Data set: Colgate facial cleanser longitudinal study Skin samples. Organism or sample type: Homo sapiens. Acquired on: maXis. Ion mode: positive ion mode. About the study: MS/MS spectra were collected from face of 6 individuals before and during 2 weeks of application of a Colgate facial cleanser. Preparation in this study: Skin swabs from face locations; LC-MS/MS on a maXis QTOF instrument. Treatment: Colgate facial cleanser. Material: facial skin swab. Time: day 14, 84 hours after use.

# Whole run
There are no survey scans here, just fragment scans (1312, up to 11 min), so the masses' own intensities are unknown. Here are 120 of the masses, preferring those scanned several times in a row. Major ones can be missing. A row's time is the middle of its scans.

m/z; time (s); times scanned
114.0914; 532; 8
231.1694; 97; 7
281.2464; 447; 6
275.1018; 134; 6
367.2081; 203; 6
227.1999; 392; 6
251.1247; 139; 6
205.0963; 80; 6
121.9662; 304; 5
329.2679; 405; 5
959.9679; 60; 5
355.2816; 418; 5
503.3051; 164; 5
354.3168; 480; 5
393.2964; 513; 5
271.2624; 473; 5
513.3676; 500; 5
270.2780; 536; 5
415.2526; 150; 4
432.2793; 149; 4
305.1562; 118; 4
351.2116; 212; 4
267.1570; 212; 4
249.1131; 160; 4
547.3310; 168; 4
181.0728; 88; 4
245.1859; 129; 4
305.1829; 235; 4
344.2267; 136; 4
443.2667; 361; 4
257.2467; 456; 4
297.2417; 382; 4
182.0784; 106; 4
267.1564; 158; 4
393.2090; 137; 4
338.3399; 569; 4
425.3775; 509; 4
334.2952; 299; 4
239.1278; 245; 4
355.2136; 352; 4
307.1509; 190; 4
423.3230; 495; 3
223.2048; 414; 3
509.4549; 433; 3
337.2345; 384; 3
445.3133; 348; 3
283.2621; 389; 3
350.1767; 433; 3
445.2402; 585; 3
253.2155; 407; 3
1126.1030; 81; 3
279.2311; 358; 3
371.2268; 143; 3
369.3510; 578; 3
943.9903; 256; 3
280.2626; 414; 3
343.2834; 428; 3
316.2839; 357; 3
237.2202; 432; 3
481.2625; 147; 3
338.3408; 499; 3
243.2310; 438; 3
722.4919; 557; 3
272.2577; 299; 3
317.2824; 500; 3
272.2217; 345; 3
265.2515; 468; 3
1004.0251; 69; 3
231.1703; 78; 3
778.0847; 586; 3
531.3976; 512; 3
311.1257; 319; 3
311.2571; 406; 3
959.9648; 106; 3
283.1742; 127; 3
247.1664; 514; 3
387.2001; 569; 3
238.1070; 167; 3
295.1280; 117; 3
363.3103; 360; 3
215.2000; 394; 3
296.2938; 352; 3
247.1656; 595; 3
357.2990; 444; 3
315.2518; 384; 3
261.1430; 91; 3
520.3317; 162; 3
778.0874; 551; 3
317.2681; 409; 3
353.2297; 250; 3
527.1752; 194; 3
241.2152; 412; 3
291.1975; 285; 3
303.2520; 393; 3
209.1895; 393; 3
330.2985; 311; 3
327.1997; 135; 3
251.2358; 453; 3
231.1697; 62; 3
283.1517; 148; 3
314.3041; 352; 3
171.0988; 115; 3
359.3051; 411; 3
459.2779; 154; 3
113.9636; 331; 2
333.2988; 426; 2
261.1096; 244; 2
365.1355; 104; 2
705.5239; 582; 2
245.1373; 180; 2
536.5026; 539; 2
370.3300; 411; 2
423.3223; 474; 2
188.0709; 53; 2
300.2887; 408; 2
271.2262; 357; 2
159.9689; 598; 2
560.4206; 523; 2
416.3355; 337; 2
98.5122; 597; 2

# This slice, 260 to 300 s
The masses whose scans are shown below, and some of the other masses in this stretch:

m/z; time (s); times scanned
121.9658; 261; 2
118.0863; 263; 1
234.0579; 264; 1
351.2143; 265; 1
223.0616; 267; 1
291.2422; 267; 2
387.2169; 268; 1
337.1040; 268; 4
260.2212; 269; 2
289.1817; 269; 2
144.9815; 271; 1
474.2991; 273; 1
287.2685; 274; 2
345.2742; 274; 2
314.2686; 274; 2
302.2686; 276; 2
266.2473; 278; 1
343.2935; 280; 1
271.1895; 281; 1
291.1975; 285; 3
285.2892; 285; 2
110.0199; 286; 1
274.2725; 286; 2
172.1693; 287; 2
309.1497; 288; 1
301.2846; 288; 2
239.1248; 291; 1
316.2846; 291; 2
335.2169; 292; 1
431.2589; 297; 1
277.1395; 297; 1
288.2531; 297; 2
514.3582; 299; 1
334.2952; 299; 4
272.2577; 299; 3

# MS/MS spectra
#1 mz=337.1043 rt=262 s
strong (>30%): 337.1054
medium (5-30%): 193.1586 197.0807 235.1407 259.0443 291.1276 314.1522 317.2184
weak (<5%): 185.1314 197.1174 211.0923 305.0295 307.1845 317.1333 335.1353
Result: Best ion formula, uncertain: C18H18NaO5+. This ion alone may not settle the call.

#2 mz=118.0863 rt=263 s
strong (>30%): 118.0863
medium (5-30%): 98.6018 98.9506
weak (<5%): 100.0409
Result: Composition C5H12NO2+; not identified further. This scan alone may not settle the call.

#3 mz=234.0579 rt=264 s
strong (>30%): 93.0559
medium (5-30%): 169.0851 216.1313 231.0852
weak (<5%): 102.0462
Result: C12H12NO2S+; most likely C12H11NO2S as [M+H]+. No structure assigned. Confidence 0.77.

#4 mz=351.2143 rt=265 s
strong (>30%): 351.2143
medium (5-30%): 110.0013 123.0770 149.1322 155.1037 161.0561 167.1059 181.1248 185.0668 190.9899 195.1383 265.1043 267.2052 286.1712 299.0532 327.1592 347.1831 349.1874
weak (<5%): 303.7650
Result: Best ion formula, uncertain: C20H31O5+. This scan alone may not settle the call. Some main peaks are unassigned, so the spectrum may be mixed.

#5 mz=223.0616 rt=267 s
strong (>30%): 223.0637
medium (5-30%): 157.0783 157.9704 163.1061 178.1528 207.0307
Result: Likely siloxane background ion. This scan alone may not settle the call. Confidence 0.93.

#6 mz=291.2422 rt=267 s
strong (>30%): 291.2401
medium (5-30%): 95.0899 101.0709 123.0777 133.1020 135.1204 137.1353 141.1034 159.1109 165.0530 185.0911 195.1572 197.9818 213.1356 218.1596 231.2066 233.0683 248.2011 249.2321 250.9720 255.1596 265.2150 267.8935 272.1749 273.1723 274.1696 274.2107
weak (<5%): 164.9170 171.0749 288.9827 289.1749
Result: Losses from the precursor: C2H2O to 249.2321. Fragments with one fitting formula: 141.1034 C7H13N2O+, 133.1020 C10H13+, 101.0709 C4H9N2O+.

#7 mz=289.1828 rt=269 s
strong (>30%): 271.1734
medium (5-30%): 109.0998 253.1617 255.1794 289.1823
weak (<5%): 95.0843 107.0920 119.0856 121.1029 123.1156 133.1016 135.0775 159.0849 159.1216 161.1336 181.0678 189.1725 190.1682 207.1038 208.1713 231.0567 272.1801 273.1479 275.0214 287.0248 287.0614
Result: C15H29O3S+; most likely C15H28O3S as [M+H]+. No structure assigned. This scan alone may not settle the call. Confidence 0.74.
Peak assignments: m/z 95.0843 C7H11+; m/z 109.0998 C8H13+; m/z 123.1156 C9H15+; m/z 133.1016 C10H13+; m/z 159.0849 C8H15OS+; m/z 161.1336 C12H17+; m/z 253.1617 C15H25OS+ loss of 2 H2O; m/z 271.1734 C15H27O2S+ loss of H2O; m/z 289.1823 C15H29O3S+ (precursor)

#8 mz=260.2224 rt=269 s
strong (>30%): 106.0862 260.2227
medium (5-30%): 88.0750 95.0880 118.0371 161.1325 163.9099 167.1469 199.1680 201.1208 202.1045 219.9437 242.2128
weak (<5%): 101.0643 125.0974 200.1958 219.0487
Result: Likely N,N-bis(2-hydroxyethyl)decanamide, CCCCCCCCCC(=O)N(CCO)CCO (C14H29NO3, [M+H]+). Confidence 0.70. Class: Fatty Acyls.
Peak assignments: m/z 88.0750 C4H10NO+; m/z 106.0862 C4H12NO2+ from *N(CCO)CCO; m/z 125.0974 C8H13O+; m/z 161.1325 C12H17+; m/z 199.1680 C12H23O2+ loss of C2H7NO; m/z 242.2128 C14H28NO2+ loss of H2O; m/z 260.2227 C14H30NO3+ (precursor)
Ranked candidates for C14H29NO3 [M+H]+: N,N-bis(2-hydroxyethyl)decanamide, CCCCCCCCCC(=O)N(CCO)CCO 70%; not listed 30%

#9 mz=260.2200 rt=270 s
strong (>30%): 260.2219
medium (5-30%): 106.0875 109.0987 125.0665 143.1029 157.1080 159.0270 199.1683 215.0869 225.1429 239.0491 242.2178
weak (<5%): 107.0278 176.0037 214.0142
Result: Best ion formula, uncertain: C14H30NO3+. This scan alone may not settle the call.

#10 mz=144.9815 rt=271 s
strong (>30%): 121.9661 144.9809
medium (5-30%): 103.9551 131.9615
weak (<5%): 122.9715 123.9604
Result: Likely inorganic or metal-containing ion. Confidence 0.80.

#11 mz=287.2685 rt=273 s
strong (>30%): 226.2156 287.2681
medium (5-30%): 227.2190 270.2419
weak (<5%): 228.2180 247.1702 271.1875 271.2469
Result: C16H35N2O2+; most likely C16H34N2O2 as [M+H]+. No structure assigned. Confidence 0.99.
Peak assignments: m/z 226.2156 C14H28NO+ loss of C2H7NO; m/z 270.2419 C16H32NO2+ loss of NH3; m/z 287.2681 C16H35N2O2+ (precursor)
Ranked candidates for C16H34N2O2 [M+H]+: N-[2-(2-hydroxyethylamino)ethyl]dodecanamide, CCCCCCCCCCCC(=O)NCCNCCO 47%; N-(2-aminoethyl)-N-(2-hydroxyethyl)dodecanamide, CCCCCCCCCCCC(=O)N(CCN)CCO 5%; not listed 48%

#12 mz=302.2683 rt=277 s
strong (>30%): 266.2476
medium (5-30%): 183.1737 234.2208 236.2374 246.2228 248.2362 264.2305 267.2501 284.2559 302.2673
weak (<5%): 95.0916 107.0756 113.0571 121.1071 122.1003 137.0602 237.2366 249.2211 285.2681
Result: Composition C17H36NO3+; not identified further. Confidence 1.00.
Peak assignments: m/z 183.1737 C12H23O+; m/z 234.2208 C16H28N+; m/z 236.2374 C16H30N+; m/z 248.2362 C17H30N+ loss of 3 H2O; m/z 266.2476 C17H32NO+ loss of 2 H2O; m/z 302.2673 C17H36NO3+ (precursor)

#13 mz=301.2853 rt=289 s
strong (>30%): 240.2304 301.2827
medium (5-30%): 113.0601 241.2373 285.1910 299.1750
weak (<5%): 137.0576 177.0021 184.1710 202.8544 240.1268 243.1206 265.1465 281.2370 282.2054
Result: C17H37N2O2+; most likely C17H36N2O2 as [M+H]+. No structure assigned. This scan alone may not settle the call. Confidence 0.84.
Peak assignments: m/z 113.0601 C6H9O2+; m/z 184.1710 C11H22NO+; m/z 240.2304 C15H30NO+ loss of C2H7NO; m/z 301.2827 C17H37N2O2+ (precursor)
Ranked candidates: lauramidopropyl dimethylamine oxide, CCCCCCCCCCCC(=O)NCCC[N+](C)(C)[O-] as [M+H]+ 29%; N-[3-(2-hydroxyethylamino)propyl]dodecanamide, CCCCCCCCCCCC(=O)NCCCNCCO as [M+H]+ 4%; N-[3-(2-aminoethoxy)propyl]dodecanamide, CCCCCCCCCCCC(=O)NCCCOCCN as [M+H]+ 4%; N-[2-(2-hydroxyethylamino)ethyl]tridecanamide, CCCCCCCCCCCCC(=O)NCCNCCO as [M+H]+ 4%; 3-(dodecanoylamino)propyl-hydroxy-dimethylazanium, CCCCCCCCCCCC(=O)NCCC[N+](C)(C)O as [M]+ 3%; not listed 56%

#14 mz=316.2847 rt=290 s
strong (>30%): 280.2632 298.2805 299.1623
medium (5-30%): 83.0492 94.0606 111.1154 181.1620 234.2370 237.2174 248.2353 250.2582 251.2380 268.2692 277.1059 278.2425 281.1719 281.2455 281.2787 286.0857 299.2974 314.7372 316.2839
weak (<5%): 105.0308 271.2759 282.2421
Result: Best ion formula, uncertain: C18H38NO3+.

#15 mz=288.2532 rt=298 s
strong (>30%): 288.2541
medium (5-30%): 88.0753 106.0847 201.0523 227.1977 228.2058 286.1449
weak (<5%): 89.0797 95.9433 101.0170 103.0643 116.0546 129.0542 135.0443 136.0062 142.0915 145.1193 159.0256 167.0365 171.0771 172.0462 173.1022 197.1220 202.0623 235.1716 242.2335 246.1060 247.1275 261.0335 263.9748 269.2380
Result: Best ion formula, uncertain: C16H34NO3+.

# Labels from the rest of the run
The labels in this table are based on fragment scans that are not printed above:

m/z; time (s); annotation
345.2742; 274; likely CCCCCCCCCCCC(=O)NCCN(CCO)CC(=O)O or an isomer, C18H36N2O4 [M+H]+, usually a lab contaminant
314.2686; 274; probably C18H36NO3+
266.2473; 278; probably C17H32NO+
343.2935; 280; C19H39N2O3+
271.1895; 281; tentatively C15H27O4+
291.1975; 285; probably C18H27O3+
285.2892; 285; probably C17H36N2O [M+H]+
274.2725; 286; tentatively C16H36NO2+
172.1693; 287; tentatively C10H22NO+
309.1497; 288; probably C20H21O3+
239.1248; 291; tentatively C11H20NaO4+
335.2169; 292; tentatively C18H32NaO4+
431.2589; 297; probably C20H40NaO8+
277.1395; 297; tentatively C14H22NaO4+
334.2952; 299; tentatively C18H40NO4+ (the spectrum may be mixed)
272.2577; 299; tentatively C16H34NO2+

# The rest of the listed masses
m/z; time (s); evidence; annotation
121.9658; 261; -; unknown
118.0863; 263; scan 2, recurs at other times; probably C5H12NO2+ (perhaps background, or a peak's tail)
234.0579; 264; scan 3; probably C12H11NO2S [M+H]+
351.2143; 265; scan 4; tentatively C20H31O5+ (the spectrum may be mixed)
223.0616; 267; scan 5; probably a siloxane background ion
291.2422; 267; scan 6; unknown
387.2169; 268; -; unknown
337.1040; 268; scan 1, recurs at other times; tentatively C18H18NaO5+ (perhaps background, or a peak's tail)
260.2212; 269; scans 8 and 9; likely N,N-bis(2-hydroxyethyl)decanamide, C14H29NO3 [M+H]+, usually a lab contaminant
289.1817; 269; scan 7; probably C15H28O3S [M+H]+
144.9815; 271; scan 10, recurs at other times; probably an inorganic or metal-containing ion (perhaps background, or a peak's tail)
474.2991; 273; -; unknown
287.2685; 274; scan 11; probably C16H34N2O2 [M+H]+
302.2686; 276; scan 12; C17H36NO3+
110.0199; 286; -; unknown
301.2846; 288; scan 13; probably C17H36N2O2 [M+H]+
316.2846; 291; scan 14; tentatively C18H38NO3+
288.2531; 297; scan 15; tentatively C16H34NO3+
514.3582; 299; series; probably an ethoxylated polymer, one of a series 44.026 Da apart in neutral mass